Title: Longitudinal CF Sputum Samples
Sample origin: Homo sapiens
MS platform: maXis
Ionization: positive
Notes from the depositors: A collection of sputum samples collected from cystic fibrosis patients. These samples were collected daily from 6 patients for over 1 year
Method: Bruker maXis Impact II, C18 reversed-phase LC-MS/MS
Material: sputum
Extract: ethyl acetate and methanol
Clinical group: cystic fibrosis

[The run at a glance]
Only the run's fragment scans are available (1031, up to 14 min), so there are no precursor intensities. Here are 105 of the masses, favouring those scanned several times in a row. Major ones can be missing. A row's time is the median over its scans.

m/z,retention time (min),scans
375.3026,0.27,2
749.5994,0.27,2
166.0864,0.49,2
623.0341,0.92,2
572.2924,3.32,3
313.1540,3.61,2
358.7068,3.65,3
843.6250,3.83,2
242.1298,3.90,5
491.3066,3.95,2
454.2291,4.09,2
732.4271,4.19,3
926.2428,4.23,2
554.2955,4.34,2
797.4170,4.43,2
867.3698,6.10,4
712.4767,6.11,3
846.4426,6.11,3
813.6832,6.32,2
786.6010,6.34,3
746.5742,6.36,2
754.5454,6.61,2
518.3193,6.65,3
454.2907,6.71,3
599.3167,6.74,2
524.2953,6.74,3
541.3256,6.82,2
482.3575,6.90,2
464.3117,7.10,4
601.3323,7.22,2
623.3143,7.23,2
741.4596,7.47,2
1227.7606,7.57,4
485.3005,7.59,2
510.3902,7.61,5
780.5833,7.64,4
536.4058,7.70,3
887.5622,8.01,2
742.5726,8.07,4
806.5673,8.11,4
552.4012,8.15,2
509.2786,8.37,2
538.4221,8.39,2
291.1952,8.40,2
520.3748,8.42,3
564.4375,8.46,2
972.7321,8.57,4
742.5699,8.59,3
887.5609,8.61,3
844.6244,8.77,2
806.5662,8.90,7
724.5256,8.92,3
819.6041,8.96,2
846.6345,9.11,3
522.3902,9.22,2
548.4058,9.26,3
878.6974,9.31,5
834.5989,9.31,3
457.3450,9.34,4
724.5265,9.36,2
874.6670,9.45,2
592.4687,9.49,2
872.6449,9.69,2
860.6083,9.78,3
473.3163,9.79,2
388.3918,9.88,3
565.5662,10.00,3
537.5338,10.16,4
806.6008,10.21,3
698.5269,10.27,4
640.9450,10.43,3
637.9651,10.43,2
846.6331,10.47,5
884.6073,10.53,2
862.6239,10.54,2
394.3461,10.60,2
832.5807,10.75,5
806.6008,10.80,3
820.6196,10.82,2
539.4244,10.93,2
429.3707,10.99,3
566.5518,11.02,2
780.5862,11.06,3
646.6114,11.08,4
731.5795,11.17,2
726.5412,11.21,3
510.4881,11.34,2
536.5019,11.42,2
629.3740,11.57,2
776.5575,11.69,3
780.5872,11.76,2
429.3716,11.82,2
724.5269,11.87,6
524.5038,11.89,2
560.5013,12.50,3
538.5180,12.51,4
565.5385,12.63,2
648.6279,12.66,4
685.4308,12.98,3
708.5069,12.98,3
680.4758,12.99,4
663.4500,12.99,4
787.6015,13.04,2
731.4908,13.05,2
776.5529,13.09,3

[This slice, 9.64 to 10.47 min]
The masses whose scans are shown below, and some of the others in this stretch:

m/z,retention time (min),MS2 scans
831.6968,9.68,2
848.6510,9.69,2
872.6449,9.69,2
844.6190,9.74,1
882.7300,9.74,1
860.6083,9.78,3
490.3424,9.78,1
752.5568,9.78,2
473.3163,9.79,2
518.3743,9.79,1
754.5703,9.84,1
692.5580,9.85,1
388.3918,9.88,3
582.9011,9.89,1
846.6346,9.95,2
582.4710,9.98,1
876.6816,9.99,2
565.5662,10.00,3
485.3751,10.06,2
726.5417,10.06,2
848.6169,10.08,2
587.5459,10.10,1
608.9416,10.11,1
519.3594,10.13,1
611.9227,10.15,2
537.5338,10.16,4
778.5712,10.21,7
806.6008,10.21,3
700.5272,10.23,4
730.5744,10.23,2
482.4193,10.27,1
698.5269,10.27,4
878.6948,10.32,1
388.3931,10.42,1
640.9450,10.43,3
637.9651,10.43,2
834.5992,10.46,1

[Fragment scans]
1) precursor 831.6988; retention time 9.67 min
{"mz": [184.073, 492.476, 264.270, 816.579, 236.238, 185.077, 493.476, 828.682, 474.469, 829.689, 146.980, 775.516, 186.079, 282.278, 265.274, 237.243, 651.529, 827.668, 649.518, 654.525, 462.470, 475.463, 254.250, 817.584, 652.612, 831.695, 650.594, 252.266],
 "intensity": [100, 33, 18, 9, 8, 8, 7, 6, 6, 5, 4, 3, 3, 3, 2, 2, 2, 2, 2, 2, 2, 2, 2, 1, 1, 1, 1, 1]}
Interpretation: Likely the lipid PC O-40:1 (C48H96NO7P, [M+H]+). What was isolated is the M+1 isotope of that ion.

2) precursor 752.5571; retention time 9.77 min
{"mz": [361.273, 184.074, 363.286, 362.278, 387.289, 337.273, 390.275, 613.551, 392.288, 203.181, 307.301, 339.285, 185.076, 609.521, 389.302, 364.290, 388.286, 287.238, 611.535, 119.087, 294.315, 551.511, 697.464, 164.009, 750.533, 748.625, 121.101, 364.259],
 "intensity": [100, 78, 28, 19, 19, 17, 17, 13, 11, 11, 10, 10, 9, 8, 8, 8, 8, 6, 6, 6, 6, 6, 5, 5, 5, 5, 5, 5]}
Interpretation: Tentative composition C41H80NNaO7P+. This ion alone may not settle the call.
Assigned peaks:
- 613.551 C39H74NaO3+ loss of C2H6NO4P
- 611.535 C39H72NaO3+ loss of C2H8NO4P
- 389.302 C23H42NaO3+
- 388.286 C24H38NO3+
- 363.286 C21H40NaO3+
- 339.285 C19H40NaO3+
- 307.301 C21H39O+
- 294.315 C20H40N+
- 287.238 C20H31O+
- 203.181 C15H23+
- 164.009 C2H8NNaO4P+
- 121.101 C9H13+

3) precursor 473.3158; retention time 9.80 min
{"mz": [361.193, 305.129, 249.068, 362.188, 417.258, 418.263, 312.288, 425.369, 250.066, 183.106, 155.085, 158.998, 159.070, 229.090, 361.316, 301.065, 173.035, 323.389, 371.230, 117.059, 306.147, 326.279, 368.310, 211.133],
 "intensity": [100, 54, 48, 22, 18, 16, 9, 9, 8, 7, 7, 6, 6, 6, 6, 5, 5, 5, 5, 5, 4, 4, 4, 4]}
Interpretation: C29H46O3P+; most likely C29H45O3P as [M+H]+. No structure assigned. Class: Benzene and substituted derivatives. A better scan would help confirm this.
Assigned peaks:
- 418.263 C25H39O3P+•
- 417.258 C25H38O3P+ loss of C4H8
- 361.193 C21H30O3P+ loss of C8H16
- 305.129 C17H22O3P+ loss of C12H24
- 249.068 C13H14O3P+
- 173.035 C7H10O3P+
- 155.085 C12H11+
Candidates for C29H45O3P [M+H]+, with the chance of each:
- CC(C)(C)c1ccc(OP(C)(=O)Oc2ccc(C(C)(C)C)cc2C(C)(C)C)c(C(C)(C)C)c1, p=0.22
- bis(2,4-ditert-butylphenyl) methyl phosphite, COP(Oc1ccc(C(C)(C)C)cc1C(C)(C)C)Oc1ccc(C(C)(C)C)cc1C(C)(C)C, p=0.12
- Cc1cc(C(C)(C)C)c(OP(O)Oc2ccc(C(C)(C)C)cc2C(C)(C)C)c(C(C)(C)C)c1, p=0.10
- none of these, p=0.56

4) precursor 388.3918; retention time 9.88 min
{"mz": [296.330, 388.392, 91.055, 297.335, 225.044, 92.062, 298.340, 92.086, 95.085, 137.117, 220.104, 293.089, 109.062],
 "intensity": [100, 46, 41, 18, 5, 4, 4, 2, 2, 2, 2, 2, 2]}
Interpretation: [M]+ of C27H50N: N-Benzyldimethylstearyl ammonium, CCCCCCCCCCCCCCCCCC[N+](C)(C)Cc1ccccc1, or an isomer much like it. Class: Benzene and substituted derivatives.
Assigned peaks:
- 388.392 C27H50N+ (precursor)
- 296.330 C20H42N+ loss of C7H8
- 91.055 C7H7+

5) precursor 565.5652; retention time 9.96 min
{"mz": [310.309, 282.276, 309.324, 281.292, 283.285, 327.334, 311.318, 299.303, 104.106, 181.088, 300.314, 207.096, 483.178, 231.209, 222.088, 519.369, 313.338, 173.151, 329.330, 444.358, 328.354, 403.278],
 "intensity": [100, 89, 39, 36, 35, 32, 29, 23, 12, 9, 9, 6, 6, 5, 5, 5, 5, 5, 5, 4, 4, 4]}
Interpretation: The ion is C36H73N2O2+. A better scan would help confirm this.

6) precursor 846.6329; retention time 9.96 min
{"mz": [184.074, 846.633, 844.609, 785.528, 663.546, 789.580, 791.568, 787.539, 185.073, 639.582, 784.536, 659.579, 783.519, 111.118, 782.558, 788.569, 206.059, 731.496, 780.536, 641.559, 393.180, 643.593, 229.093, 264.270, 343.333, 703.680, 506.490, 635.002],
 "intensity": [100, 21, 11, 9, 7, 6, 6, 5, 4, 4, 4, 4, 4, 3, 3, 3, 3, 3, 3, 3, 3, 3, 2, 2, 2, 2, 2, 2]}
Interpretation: Tentative composition C50H89NO7P+.
Assigned peaks:
- 846.633 C50H89NO7P+ (precursor)
- 789.580 C47H82O7P+ loss of C3H7N
- 663.546 C41H76O4P+ loss of C9H13NO3

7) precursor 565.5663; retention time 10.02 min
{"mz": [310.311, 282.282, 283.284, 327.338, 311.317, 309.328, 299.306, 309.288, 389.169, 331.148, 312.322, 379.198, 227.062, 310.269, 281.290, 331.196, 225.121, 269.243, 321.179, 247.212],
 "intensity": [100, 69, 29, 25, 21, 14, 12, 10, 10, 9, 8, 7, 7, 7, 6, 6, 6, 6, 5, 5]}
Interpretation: Tentatively N-[2-(hexadecanoylamino)ethyl]octadecanamide, CCCCCCCCCCCCCCCCCC(=O)NCCNC(=O)CCCCCCCCCCCCCCC or a related isomer (C36H72N2O2, [M+H]+).
Assigned peaks:
- 327.338 C20H43N2O+
- 310.311 C20H40NO+
- 309.328 C20H41N2+
- 309.288 C19H37N2O+
- 299.306 C18H39N2O+
- 282.282 C18H36NO+

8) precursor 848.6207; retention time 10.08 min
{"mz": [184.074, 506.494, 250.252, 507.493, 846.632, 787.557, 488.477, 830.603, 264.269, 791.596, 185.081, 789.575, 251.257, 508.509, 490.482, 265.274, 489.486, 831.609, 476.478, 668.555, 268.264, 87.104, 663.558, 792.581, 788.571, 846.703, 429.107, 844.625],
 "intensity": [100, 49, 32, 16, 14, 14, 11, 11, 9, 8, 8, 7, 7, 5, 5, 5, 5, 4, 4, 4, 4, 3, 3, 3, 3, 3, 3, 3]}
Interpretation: Tentative composition C49H87NO8P+.
Assigned peaks:
- 830.603 C49H85NO7P+ loss of H2O
- 791.596 C47H84O7P+ loss of C2H3NO
- 789.575 C47H82O7P+ loss of C2H5NO
- 787.557 C46H78NO7P+•
- 508.509 C33H66NO2+
- 507.493 C37H63+
- 506.494 C33H64NO2+
- 264.269 C18H34N+
- 250.252 C17H32N+
- 185.081 C9H13O4+

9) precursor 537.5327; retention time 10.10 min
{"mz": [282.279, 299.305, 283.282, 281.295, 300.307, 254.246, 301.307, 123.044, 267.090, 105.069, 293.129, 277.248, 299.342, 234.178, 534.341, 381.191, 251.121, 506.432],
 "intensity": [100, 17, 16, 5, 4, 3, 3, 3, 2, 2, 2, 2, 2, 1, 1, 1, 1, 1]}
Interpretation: Tentatively N-[2-(hexadecanoylamino)ethyl]hexadecanamide, CCCCCCCCCCCCCCCC(=O)NCCNC(=O)CCCCCCCCCCCCCCC or a related isomer (C34H68N2O2, [M+H]+). Class: Fatty Acyls.
Assigned peaks:
- 299.305 C18H39N2O+
- 282.279 C18H36NO+
- 281.295 C18H37N2+

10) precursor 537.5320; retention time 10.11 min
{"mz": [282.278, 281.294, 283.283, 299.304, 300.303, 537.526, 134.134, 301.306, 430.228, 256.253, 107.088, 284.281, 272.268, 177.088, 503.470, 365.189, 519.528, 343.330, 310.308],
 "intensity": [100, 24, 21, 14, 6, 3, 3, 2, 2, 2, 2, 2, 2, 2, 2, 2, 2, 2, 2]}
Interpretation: Tentatively N-[2-(hexadecanoylamino)ethyl]hexadecanamide, CCCCCCCCCCCCCCCC(=O)NCCNC(=O)CCCCCCCCCCCCCCC or a related isomer (C34H68N2O2, [M+H]+). Class: Fatty Acyls.
Assigned peaks:
- 299.304 C18H39N2O+
- 282.278 C18H36NO+
- 281.294 C18H37N2+

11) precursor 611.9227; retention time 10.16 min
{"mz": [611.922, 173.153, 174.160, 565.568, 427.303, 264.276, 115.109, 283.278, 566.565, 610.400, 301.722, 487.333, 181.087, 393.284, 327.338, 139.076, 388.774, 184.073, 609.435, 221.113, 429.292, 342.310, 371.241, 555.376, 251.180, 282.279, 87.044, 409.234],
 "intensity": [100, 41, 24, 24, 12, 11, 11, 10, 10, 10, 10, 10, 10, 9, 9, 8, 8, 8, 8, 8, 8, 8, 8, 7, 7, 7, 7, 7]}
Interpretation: Fragments with one fitting formula: 174.160 C8H20N3O+, 87.044 C4H7O2+. Formula: undetermined. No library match.

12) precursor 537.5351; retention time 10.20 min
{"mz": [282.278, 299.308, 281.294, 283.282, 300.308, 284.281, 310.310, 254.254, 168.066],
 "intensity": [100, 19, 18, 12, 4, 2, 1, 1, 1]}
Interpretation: Tentatively N-[2-(hexadecanoylamino)ethyl]hexadecanamide, CCCCCCCCCCCCCCCC(=O)NCCNC(=O)CCCCCCCCCCCCCCC or a related isomer (C34H68N2O2, [M+H]+). Class: Fatty Acyls.
Assigned peaks:
- 299.308 C18H39N2O+
- 282.278 C18H36NO+
- 281.294 C18H37N2+

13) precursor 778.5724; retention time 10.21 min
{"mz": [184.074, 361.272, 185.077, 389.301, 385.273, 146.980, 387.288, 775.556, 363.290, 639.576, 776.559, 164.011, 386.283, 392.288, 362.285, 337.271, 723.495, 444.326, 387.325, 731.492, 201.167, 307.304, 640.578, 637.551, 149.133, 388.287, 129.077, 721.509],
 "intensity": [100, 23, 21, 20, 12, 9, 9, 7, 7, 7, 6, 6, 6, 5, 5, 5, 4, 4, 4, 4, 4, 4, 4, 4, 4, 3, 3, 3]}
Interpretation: C45H81NO7P+; most likely C45H80NO7P as [M+H]+. No structure assigned. Class: Glycerophospholipids. A better scan would help confirm this.
Assigned peaks:
- 639.576 C43H75O3+ loss of C2H6NO4P
- 444.326 C24H47NO4P+
- 387.325 C26H43O2+
- 387.288 C25H39O3+
- 363.290 C23H39O3+
- 361.272 C23H37O3+
- 164.011 C4H7NO4P+

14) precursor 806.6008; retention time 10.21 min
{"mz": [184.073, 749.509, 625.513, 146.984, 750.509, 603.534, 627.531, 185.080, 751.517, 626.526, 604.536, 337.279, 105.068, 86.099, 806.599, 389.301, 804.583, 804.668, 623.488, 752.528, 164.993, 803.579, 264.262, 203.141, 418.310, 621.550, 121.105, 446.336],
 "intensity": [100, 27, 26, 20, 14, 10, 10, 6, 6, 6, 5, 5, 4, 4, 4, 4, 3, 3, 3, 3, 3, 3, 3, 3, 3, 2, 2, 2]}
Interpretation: Tentative composition C47H85NO7P+. A better scan would help confirm this.
Assigned peaks:
- 806.599 C47H85NO7P+ (precursor)
- 603.534 C39H71O4+
- 185.080 C9H13O4+
- 146.984 C4H4O4P+

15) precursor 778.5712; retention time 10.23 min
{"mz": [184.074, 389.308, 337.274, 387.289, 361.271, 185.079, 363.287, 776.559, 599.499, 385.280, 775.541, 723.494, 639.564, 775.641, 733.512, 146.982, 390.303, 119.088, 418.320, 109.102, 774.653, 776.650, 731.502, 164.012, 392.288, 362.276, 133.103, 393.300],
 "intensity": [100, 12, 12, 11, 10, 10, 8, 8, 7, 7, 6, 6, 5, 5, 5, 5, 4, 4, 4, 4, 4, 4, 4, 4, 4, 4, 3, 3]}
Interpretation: C45H81NO7P+; most likely C45H80NO7P as [M+H]+. No structure assigned. Class: Glycerophospholipids. A better scan would help confirm this.
Assigned peaks:
- 733.512 C43H74O7P+ loss of C2H7N
- 390.303 C24H40NO3+
- 387.289 C25H39O3+
- 337.274 C21H37O3+
- 109.102 C8H13+

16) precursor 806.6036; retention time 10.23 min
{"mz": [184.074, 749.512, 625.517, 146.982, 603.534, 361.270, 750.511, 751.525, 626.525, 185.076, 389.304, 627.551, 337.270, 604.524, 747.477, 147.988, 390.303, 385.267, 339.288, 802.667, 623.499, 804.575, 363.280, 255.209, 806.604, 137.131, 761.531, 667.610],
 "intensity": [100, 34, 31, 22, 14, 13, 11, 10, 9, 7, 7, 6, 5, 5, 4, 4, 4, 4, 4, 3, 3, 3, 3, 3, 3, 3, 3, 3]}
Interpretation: Tentative composition C47H85NO7P+. A better scan would help confirm this.
Assigned peaks:
- 806.604 C47H85NO7P+ (precursor)
- 626.525 C37H73NO4P+ loss of C10H12O3
- 603.534 C39H71O4+
- 389.304 C25H41O3+

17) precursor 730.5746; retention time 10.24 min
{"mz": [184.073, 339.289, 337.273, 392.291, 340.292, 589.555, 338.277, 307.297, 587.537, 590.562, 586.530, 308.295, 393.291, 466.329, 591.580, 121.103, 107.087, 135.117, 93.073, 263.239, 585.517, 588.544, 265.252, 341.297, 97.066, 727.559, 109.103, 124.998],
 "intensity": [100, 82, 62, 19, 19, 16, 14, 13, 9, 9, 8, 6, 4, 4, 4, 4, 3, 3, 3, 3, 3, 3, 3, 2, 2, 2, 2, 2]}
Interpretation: The ion is C41H81NO7P+. Class: Glycerophospholipids.
Assigned peaks:
- 590.562 C35H77NO3P+ loss of C6H4O4
- 589.555 C39H73O3+ loss of C2H8NO4P
- 587.537 C39H71O3+
- 586.530 C35H73NO3P+ loss of C6H8O4
- 466.329 C23H49NO6P+
- 392.291 C20H43NO4P+
- 339.289 C21H39O3+
- 337.273 C21H37O3+
- 308.295 C20H38NO+

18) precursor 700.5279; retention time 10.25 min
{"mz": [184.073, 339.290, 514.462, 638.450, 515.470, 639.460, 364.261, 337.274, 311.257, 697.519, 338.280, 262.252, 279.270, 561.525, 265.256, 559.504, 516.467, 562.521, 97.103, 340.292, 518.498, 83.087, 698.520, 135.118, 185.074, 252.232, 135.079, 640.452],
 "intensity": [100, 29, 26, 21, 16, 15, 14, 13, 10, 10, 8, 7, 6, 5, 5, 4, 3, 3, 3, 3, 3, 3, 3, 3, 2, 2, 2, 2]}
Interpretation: Tentative composition C39H75NO7P+. Class: Glycerophospholipids.
Assigned peaks:
- 639.460 C36H66NO6P+•
- 561.525 C37H69O3+ loss of C2H6NO4P
- 514.462 C34H60NO2+
- 339.290 C21H39O3+
- 338.280 C17H41NO3P+
- 337.274 C21H37O3+
- 311.257 C19H35O3+
- 279.270 C19H35O+
- 262.252 C18H32N+

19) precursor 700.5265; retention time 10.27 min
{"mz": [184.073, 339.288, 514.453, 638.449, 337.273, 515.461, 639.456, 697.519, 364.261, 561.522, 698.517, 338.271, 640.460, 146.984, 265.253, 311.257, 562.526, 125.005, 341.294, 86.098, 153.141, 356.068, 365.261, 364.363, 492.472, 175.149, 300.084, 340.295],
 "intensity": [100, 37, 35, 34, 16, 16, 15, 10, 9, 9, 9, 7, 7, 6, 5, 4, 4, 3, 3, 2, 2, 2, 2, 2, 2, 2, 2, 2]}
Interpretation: Tentative composition C39H75NO7P+.
Assigned peaks:
- 561.522 C37H69O3+ loss of C2H6NO4P
- 364.261 C18H39NO4P+
- 339.288 C21H39O3+
- 338.271 C20H36NO3+
- 337.273 C21H37O3+
- 265.253 C18H33O+
- 146.984 C4H4O4P+

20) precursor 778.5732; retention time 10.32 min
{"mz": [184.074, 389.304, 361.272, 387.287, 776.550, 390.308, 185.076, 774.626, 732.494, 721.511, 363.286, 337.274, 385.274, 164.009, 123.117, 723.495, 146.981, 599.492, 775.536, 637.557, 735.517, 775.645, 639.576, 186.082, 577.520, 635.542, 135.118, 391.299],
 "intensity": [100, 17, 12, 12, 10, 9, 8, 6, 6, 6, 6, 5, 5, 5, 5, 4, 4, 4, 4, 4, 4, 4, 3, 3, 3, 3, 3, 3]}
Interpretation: C45H81NO7P+; most likely C45H80NO7P as [M+H]+. No structure assigned. Class: Glycerophospholipids.
Assigned peaks:
- 389.304 C25H41O3+
- 387.287 C25H39O3+
- 361.272 C23H37O3+
- 337.274 C21H37O3+
- 123.117 C9H15+

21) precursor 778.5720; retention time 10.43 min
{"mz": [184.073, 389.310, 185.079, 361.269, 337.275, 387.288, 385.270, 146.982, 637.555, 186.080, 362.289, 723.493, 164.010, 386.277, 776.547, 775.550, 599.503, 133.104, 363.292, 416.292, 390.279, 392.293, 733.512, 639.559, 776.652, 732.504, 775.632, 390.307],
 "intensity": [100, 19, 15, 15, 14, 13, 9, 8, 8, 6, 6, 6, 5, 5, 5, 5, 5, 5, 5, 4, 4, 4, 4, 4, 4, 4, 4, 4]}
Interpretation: Tentative composition C45H81NO7P+. Class: Glycerophospholipids. A better scan would help confirm this.
Assigned peaks:
- 637.555 C43H73O3+ loss of C2H8NO4P
- 599.503 C39H67O4+ loss of C6H14NO3P
- 416.292 C22H43NO4P+
- 389.310 C28H39N+•
- 387.288 C25H39O3+
- 385.270 C18H42O6P+
- 363.292 C23H39O3+
- 337.275 C21H37O3+

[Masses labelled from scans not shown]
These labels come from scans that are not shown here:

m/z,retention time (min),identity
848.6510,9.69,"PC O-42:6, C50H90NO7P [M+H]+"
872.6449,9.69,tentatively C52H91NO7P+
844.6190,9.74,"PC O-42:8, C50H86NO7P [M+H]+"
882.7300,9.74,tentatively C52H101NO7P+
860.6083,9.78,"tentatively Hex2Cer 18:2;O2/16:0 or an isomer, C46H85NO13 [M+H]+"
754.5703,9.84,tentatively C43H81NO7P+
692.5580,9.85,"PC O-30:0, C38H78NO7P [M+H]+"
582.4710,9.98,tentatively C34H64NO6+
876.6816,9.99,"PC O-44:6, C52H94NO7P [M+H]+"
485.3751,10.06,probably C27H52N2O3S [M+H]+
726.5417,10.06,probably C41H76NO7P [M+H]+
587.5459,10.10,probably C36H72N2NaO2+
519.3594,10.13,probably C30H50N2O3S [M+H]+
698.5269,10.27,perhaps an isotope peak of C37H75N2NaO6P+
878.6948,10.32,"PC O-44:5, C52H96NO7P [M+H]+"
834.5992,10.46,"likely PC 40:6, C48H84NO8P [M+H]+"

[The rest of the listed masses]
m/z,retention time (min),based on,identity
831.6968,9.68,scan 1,perhaps an isotope peak of C48H97NO7P+
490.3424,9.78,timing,probably [M+NH4]+ of the molecule that gives 473.3163 (C29H45O3P)
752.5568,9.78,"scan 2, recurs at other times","tentatively C41H80NNaO7P+ (perhaps background, or a peak's tail)"
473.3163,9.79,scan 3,probably C29H45O3P [M+H]+
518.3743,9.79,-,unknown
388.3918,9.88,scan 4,"N-Benzyldimethylstearyl ammonium or an isomer, C27H50N [M]+, usually a lab contaminant"
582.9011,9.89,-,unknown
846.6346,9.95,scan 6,tentatively C50H89NO7P+
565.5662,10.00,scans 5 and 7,"tentatively N-[2-(hexadecanoylamino)ethyl]octadecanamide or an isomer, C36H72N2O2 [M+H]+, usually a lab contaminant"
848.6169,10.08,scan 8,tentatively C49H87NO8P+
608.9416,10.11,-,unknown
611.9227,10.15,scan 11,unknown
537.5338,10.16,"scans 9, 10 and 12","tentatively N-[2-(hexadecanoylamino)ethyl]hexadecanamide or an isomer, C34H68N2O2 [M+H]+, usually a lab contaminant"
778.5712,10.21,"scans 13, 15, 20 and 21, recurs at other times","probably C45H80NO7P [M+H]+ (perhaps background, or a peak's tail)"
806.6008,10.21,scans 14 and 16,tentatively C47H85NO7P+
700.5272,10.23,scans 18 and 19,tentatively C39H75NO7P+
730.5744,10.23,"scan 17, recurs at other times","C41H81NO7P+ (perhaps background, or a peak's tail)"
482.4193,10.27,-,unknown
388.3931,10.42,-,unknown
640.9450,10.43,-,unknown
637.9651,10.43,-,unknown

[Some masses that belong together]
- At 9.79 min, 2 masses probably come from one molecule, C29H45O3P: 473.3163 [M+H]+ and 490.3424 [M+NH4]+.